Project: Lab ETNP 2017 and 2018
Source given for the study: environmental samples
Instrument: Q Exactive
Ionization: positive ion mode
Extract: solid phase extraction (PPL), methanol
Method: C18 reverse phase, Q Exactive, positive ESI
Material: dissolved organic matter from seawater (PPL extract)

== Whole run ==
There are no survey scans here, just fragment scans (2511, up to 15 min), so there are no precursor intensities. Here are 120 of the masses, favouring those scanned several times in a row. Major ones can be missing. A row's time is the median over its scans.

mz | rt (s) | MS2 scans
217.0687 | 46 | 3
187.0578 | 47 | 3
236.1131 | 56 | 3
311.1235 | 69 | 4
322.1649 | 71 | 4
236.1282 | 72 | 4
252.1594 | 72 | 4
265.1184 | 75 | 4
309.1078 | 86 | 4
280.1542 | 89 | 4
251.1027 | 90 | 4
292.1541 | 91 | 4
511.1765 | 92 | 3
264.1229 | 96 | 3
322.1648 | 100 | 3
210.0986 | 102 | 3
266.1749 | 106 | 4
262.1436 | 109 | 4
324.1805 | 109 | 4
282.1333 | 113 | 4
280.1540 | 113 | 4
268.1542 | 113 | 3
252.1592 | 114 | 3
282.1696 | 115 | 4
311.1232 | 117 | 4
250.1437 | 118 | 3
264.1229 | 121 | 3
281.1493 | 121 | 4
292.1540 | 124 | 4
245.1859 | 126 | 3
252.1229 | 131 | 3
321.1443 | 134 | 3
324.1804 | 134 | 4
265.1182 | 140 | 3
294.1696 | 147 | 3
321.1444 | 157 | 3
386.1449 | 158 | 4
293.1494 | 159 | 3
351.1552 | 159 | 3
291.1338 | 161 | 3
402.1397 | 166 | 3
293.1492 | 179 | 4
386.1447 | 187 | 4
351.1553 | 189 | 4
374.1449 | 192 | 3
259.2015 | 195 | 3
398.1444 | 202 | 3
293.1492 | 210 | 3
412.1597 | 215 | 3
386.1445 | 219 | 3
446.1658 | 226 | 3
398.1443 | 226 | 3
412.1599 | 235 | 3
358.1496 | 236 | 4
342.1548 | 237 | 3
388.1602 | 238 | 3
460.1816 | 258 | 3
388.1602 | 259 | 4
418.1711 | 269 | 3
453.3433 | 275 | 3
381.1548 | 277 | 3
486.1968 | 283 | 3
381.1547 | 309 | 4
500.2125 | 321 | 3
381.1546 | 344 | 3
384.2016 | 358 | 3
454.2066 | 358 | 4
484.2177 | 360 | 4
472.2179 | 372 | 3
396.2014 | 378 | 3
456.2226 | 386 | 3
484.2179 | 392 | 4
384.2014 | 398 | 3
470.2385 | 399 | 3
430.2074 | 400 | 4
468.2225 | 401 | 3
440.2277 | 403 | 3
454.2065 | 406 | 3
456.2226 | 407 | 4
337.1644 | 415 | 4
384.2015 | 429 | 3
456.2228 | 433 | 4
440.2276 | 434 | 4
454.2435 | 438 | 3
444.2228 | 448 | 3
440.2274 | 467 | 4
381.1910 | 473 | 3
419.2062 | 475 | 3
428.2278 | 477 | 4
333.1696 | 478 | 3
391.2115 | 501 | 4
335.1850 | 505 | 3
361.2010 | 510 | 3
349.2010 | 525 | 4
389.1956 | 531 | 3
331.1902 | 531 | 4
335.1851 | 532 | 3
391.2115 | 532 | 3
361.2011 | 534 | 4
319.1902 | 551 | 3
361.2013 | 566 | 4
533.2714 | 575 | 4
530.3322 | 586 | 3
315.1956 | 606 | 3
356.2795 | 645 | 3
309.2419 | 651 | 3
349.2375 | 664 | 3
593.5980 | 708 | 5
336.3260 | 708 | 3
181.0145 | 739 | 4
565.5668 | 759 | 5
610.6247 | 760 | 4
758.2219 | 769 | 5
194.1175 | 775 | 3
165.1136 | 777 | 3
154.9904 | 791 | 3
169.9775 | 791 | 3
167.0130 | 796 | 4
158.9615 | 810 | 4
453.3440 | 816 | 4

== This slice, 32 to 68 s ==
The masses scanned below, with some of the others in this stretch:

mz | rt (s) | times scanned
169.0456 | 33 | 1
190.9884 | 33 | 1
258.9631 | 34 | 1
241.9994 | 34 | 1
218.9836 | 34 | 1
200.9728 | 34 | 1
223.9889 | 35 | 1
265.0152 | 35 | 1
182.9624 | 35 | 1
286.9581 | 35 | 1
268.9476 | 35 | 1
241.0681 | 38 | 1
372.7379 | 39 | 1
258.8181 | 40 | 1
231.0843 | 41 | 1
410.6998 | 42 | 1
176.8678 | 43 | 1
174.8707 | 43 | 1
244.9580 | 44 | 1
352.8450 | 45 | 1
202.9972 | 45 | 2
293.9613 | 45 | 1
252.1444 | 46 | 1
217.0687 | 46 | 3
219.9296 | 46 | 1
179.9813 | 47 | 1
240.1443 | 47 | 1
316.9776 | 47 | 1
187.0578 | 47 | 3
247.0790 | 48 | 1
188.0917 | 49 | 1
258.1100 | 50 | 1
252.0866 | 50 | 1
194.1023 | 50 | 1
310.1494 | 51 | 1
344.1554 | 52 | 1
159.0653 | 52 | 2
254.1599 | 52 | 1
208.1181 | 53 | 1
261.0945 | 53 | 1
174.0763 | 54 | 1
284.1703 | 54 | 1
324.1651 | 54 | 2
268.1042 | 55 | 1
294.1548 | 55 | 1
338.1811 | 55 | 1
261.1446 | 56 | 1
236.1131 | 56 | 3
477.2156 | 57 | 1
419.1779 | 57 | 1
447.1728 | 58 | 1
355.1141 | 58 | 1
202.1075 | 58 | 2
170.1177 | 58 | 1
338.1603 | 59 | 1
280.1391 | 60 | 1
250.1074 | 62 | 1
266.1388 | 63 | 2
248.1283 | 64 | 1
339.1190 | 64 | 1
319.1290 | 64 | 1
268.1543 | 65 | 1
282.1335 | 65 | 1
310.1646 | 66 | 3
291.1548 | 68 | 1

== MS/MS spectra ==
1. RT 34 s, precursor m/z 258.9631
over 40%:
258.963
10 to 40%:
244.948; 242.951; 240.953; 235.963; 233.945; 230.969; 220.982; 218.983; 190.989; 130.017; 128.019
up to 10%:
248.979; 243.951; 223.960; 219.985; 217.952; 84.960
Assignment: Reads as inorganic or metal-containing ion. Confidence 0.65.

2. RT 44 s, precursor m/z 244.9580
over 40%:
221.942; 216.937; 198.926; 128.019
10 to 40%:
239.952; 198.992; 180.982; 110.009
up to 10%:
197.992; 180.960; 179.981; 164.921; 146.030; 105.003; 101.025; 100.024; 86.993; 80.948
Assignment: Reads as inorganic or metal-containing ion. Confidence 0.80.

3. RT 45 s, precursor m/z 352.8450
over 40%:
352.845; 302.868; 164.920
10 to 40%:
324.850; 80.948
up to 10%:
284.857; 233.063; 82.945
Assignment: Reads as inorganic or metal-containing ion. Confidence 0.80.

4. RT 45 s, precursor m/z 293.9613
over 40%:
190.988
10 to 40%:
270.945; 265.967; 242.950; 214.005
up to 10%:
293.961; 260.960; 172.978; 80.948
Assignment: Reads as inorganic or metal-containing ion. Confidence 0.80.

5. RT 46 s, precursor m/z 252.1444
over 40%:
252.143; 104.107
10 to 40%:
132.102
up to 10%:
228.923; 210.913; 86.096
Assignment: Likely formula C10H22NO6 ([M]+, ion C10H22NO6+). Confidence 0.80.
Assigned peaks: 104.107 = C5H14NO+; 132.102 = C6H14NO2+; 252.143 = C10H22NO6+ precursor
Candidates for C10H22NO6 [M]+, with the chance of each: 0.20 C[N+](C)(C)CCOC(=O)C(O)C(O)C(O)CO (in silico); 0.80 other

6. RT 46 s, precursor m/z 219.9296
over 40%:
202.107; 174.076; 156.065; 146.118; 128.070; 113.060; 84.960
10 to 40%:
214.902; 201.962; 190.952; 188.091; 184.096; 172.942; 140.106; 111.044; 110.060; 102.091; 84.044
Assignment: No confident match or formula.

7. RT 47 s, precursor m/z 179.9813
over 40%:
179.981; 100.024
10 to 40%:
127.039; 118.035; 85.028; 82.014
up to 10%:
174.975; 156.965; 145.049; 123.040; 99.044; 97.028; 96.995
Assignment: Mass differences fit SO3 to 100.024.

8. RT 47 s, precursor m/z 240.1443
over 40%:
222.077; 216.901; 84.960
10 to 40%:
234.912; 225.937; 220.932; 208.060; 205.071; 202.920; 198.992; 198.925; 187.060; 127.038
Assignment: Ion formula probably C9H22NO6+. Another ion of the same compound would help confirm this.

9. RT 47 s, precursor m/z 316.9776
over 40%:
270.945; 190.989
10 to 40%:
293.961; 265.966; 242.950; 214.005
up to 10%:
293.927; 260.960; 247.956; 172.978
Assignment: Reads as inorganic or metal-containing ion. Confidence 0.80.

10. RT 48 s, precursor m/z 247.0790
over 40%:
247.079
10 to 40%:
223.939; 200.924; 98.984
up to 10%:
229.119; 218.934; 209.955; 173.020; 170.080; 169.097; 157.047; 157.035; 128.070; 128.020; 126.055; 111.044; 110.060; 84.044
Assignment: Ion formula probably C8H16NaO7+. This scan alone may not settle the call.

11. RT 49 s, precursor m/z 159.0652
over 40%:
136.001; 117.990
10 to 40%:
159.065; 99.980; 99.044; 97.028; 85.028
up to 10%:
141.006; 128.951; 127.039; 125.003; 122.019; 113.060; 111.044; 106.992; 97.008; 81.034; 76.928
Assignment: Ion formula C7H11O4+; adduct and structure open. This scan alone may not settle the call. Much of the strong signal is not assigned to this ion.

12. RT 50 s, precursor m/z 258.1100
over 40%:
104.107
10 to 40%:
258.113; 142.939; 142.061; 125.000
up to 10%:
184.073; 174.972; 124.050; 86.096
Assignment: Ion formula C8H21NO6P+; adduct and structure open. Confidence 0.98.
Assigned peaks: 86.096 = C5H12N+; 104.107 = C5H14NO+; 125.000 = C2H6O4P+; 184.073 = C5H15NO4P+; 258.113 = C8H21NO6P+ precursor

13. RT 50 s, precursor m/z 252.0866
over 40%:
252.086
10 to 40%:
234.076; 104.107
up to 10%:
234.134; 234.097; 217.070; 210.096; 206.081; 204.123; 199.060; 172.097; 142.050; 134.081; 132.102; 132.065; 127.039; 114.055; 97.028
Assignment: Likely formula C12H13NO5 ([M+H]+, ion C12H14NO5+).

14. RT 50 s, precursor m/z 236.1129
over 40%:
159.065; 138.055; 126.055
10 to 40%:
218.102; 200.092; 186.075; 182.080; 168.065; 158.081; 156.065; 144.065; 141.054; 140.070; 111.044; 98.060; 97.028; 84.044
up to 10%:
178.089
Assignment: Likely formula C9H17NO6 ([M+H]+, ion C9H18NO6+). Confidence 0.86.
Assigned peaks: 84.044 = C4H6NO+; 97.028 = C5H5O2+; 98.060 = C5H8NO+; 111.044 = C6H7O2+; 126.055 = C6H8NO2+; 138.055 = C7H8NO2+; 140.070 = C7H10NO2+; 141.054 = C7H9O3+; 144.065 = C6H10NO3+; 156.065 = C7H10NO3+; 158.081 = C7H12NO3+; 159.065 = C7H11O4+; 168.065 = C8H10NO3+; 182.080 = C9H12NO3+; 186.075 = C8H12NO4+; 200.092 = C9H14NO4+; 218.102 = C9H16NO5+

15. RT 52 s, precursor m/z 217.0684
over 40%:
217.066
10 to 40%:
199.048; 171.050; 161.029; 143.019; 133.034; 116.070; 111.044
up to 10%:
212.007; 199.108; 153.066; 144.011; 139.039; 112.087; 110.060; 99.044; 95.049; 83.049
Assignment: By mass alone: 153.066 C7H9N2O2+, 110.060 C6H8NO+, 99.044 C5H7O2+.

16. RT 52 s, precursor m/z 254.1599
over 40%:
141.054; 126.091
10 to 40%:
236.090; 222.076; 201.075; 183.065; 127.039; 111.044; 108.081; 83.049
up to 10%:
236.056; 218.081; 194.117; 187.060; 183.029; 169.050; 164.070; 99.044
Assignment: Unknown.

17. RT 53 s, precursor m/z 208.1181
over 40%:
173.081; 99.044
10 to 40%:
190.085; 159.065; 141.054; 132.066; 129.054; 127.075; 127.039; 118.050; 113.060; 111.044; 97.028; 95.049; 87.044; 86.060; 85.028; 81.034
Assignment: Ion formula C8H18NO5+; adduct and structure open. Confidence 1.00.
Assigned peaks: 81.034 = C5H5O+; 85.028 = C4H5O2+; 87.044 = C4H7O2+; 95.049 = C6H7O+; 97.028 = C5H5O2+; 99.044 = C5H7O2+; 111.044 = C6H7O2+; 113.060 = C6H9O2+; 127.039 = C6H7O3+; 127.075 = C7H11O2+; 129.054 = C6H9O3+; 141.054 = C7H9O3+; 159.065 = C7H11O4+; 173.081 = C8H13O4+

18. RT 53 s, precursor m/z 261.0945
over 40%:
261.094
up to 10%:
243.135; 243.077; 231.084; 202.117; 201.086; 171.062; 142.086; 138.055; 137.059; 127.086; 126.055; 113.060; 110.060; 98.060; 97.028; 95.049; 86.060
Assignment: Mass differences fit CH2O to 231.084. By mass alone: 142.086 C7H12NO2+, 138.055 C7H8NO2+, 127.086 C6H11N2O+, 126.055 C6H8NO2+, 110.060 C6H8NO+, 98.060 C5H8NO+, 97.028 C5H5O2+, 95.049 C6H7O+, 86.060 C4H8NO+.

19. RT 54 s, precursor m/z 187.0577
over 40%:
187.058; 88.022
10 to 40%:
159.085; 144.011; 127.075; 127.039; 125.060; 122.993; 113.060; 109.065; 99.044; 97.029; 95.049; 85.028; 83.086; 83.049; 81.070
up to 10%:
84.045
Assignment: Ion formula C6H12NaO5+; adduct and structure open. This scan alone may not settle the call.

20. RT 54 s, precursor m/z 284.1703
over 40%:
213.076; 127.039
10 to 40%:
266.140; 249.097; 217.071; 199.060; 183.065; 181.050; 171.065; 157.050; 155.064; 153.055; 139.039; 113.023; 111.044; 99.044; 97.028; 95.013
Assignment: Unassigned.

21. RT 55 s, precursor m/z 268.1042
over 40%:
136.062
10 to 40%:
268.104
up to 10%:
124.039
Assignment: Likely Adenosine, Nc1ncnc2c1ncn2C1OC(CO)C(O)C1O (C10H13N5O4, [M+H]+). Confidence 0.81.
Assigned peaks: 136.062 = C5H6N5+ protonated adenine; 268.104 = C10H14N5O4+ precursor
Candidates for C10H13N5O4 [M+H]+, with the chance of each: 0.81 Adenosine, Nc1ncnc2c1ncn2C1OC(CO)C(O)C1O; 0.19 other

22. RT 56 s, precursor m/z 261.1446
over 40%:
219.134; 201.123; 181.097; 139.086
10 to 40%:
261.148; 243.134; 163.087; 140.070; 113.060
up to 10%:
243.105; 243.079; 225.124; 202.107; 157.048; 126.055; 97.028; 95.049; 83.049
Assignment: Likely formula C11H20N2O5 ([M+H]+, ion C11H21N2O5+). Confidence 0.78.
Assigned peaks: 83.049 = C5H7O+; 95.049 = C6H7O+; 97.028 = C5H5O2+; 113.060 = C6H9O2+; 139.086 = C7H11N2O+; 140.070 = C7H10NO2+; 163.087 = C9H11N2O+; 181.097 = C9H13N2O2+; 201.123 = C9H17N2O3+; 219.134 = C9H19N2O4+; 225.124 = C11H17N2O3+; 243.134 = C11H19N2O4+
Candidates for C11H20N2O5 [M+H]+, with the chance of each: 0.11 pochonicine, CC(=O)NCC1C(O)C(O)C2C(O)CC(CO)N12; 0.89 other

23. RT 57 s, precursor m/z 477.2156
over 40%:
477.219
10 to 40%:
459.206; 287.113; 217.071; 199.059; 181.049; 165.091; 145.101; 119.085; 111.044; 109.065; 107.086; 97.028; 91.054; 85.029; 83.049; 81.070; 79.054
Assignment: Candidate ion formulas, none certain: C17H34N4NaO10+, score 0.11. Mass differences fit H2O to 459.206. By mass alone: 165.091 C10H13O2+, 145.101 C11H13+, 119.085 C9H11+, 111.044 C6H7O2+, 109.065 C7H9O+, 107.086 C8H11+, 97.028 C5H5O2+, 91.054 C7H7+, 85.029 C4H5O2+, 83.049 C5H7O+, 81.070 C6H9+, 79.054 C6H7+. Commonly read as 91.054 (benzyl or tropylium), though other structures fit.

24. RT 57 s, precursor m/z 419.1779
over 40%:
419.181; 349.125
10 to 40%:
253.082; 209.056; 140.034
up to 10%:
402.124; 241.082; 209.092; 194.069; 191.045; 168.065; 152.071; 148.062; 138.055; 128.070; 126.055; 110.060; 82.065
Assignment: By mass alone: 168.065 C8H10NO3+, 148.062 C6H6N5+, 140.034 C6H6NO3+, 138.055 C7H8NO2+, 128.070 C6H10NO2+, 126.055 C6H8NO2+, 110.060 C6H8NO+, 82.065 C5H8N+.

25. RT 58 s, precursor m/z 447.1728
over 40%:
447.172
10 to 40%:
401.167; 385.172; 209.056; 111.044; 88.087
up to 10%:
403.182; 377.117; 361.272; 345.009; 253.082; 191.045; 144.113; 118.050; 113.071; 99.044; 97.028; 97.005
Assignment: Candidate ion formulas, none certain: C17H27N4O10+, score 0.27. Mass differences fit CO2 to 403.182, CH2O2 to 401.167. By mass alone: 144.113 C6H14N3O+, 118.050 C4H8NO3+, 113.071 C5H9N2O+, 111.044 C6H7O2+, 99.044 C5H7O2+, 97.028 C5H5O2+, 88.087 C3H10N3+.

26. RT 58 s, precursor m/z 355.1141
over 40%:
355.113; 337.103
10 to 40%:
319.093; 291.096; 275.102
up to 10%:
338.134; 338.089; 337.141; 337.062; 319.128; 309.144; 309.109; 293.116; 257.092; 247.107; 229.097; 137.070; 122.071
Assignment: Likely formula C15H18N2O8 ([M+H]+, ion C15H19N2O8+). Confidence 0.87.
Assigned peaks: 229.097 = C13H13N2O2+; 247.107 = C13H15N2O3+; 257.092 = C14H13N2O3+; 275.102 = C14H15N2O4+; 291.096 = C14H15N2O5+; 309.109 = C14H17N2O6+; 319.093 = C15H15N2O6+; 337.103 = C15H17N2O7+; 355.113 = C15H19N2O8+ precursor
Candidates for C15H18N2O8 [M+H]+, with the chance of each: 0.08 O=C(O)CCCC(NC=CC1=CC(C(=O)O)=NC(C(=O)O)C1)C(=O)O (in silico); 0.04 Nc1c(CC(=O)O)c(N)c(CC(=O)O)c(CC(=O)O)c1CCC(=O)O; 0.03 Nc1c(CCC(=O)O)c(CC(=O)O)c(N)c(CC(=O)O)c1CC(=O)O; 0.85 other

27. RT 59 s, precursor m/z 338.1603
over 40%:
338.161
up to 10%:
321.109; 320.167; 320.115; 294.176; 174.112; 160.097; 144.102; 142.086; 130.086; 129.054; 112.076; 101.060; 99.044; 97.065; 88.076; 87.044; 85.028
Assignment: Ion formula probably C17H24NO6+. This scan alone may not settle the call. Confidence 0.75.
Assigned peaks: 85.028 = C4H5O2+; 87.044 = C4H7O2+; 97.065 = C6H9O+; 99.044 = C5H7O2+; 101.060 = C5H9O2+; 129.054 = C6H9O3+; 160.097 = C7H14NO3+; 174.112 = C8H16NO3+; 338.161 = C17H24NO6+ precursor

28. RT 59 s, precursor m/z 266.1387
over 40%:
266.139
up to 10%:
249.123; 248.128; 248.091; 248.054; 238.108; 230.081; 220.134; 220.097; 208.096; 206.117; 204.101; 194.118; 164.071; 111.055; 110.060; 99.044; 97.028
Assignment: Ion formula probably C14H20NO4+. Confidence 0.90.
Assigned peaks: 97.028 = C5H5O2+; 99.044 = C5H7O2+; 110.060 = C6H8NO+; 164.071 = C9H10NO2+; 194.118 = C11H16NO2+; 206.117 = C12H16NO2+; 208.096 = C11H14NO3+; 220.097 = C12H14NO3+; 220.134 = C13H18NO2+; 238.108 = C12H16NO4+; 248.128 = C14H18NO3+; 266.139 = C14H20NO4+ precursor

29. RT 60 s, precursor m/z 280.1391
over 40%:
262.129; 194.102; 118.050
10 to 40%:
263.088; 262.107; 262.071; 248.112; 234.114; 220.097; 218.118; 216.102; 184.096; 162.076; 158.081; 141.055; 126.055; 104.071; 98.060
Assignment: Likely formula C11H21NO7 ([M+H]+, ion C11H22NO7+). Confidence 0.80.
Assigned peaks: 98.060 = C5H8NO+; 104.071 = C4H10NO2+; 118.050 = C4H8NO3+; 126.055 = C6H8NO2+; 141.055 = C7H9O3+; 158.081 = C7H12NO3+; 162.076 = C6H12NO4+; 184.096 = C9H14NO3+; 194.102 = C7H16NO5+; 248.112 = C10H18NO6+; 262.129 = C11H20NO6+

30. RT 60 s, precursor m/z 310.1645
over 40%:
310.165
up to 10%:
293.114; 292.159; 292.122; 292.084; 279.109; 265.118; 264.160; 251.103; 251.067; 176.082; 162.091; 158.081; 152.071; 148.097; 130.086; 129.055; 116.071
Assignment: Ion formula probably C16H24NO5+. Another ion of the same compound would help confirm this.

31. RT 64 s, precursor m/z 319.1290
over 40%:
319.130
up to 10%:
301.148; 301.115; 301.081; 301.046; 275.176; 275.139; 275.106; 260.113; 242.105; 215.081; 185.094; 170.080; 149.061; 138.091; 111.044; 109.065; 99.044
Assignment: Ion formula probably C16H19N2O5+. The call may need more than this one scan. Confidence 0.64.
Assigned peaks: 99.044 = C5H7O2+; 109.065 = C7H9O+; 111.044 = C6H7O2+; 138.091 = C8H12NO+; 215.081 = C12H11N2O2+; 242.105 = C14H14N2O2+•; 275.139 = C15H19N2O3+; 319.130 = C16H19N2O5+ precursor

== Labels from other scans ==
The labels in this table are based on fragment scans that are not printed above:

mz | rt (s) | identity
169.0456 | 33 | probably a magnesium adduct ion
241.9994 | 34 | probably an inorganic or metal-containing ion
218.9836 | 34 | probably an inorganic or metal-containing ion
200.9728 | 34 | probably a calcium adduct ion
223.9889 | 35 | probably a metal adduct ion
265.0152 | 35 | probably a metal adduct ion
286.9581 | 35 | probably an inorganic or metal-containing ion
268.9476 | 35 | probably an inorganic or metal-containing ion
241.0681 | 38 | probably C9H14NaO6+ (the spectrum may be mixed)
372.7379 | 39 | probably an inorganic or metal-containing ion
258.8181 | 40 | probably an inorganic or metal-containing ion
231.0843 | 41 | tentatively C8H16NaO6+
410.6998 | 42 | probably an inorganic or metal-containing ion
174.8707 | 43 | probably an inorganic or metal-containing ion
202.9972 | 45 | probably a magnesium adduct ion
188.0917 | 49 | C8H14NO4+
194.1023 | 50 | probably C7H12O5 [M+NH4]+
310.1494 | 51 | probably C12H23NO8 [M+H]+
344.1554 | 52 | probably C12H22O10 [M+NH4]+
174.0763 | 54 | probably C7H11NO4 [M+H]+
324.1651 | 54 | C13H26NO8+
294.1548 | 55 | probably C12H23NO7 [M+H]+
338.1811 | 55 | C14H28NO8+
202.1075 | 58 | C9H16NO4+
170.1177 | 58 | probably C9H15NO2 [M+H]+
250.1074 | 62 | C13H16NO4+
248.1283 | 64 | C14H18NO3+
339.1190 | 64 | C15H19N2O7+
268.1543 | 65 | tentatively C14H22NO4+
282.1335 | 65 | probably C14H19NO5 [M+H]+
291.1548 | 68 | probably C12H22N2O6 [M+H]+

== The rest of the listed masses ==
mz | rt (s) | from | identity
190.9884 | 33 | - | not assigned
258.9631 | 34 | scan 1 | probably an inorganic or metal-containing ion
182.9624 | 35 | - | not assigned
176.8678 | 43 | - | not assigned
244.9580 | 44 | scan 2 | probably an inorganic or metal-containing ion
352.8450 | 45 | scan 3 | probably an inorganic or metal-containing ion
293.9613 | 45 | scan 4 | probably an inorganic or metal-containing ion
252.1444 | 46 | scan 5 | probably C10H22NO6 [M]+
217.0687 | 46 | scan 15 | not assigned
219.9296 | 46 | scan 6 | not assigned
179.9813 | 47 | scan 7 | not assigned
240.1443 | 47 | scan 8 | tentatively C9H22NO6+
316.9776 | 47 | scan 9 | probably an inorganic or metal-containing ion
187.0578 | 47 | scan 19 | probably C6H12NaO5+
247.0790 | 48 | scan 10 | tentatively C8H16NaO7+
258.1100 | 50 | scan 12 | C8H21NO6P+
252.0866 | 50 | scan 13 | probably C12H13NO5 [M+H]+
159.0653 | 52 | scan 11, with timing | probably [M+H-H2O]+ of the molecule that gives 194.1023 (C7H12O5)
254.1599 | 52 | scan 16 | not assigned
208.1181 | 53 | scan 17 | C8H18NO5+
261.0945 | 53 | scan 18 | not assigned
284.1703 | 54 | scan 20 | not assigned
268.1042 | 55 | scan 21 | likely Adenosine, C10H13N5O4 [M+H]+
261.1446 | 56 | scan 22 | probably C11H20N2O5 [M+H]+
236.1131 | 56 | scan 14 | probably C9H17NO6 [M+H]+
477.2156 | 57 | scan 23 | not assigned
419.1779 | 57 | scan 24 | not assigned
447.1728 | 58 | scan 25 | not assigned
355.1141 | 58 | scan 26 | probably C15H18N2O8 [M+H]+
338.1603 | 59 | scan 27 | tentatively C17H24NO6+
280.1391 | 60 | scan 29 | probably C11H21NO7 [M+H]+
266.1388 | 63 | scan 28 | tentatively C14H20NO4+
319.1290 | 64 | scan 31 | tentatively C16H19N2O5+
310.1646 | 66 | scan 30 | tentatively C16H24NO5+

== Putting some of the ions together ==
- At 50 s, 2 masses probably come from one molecule, C7H12O5: 194.1023 [M+NH4]+ and 159.0653 [M+H-H2O]+.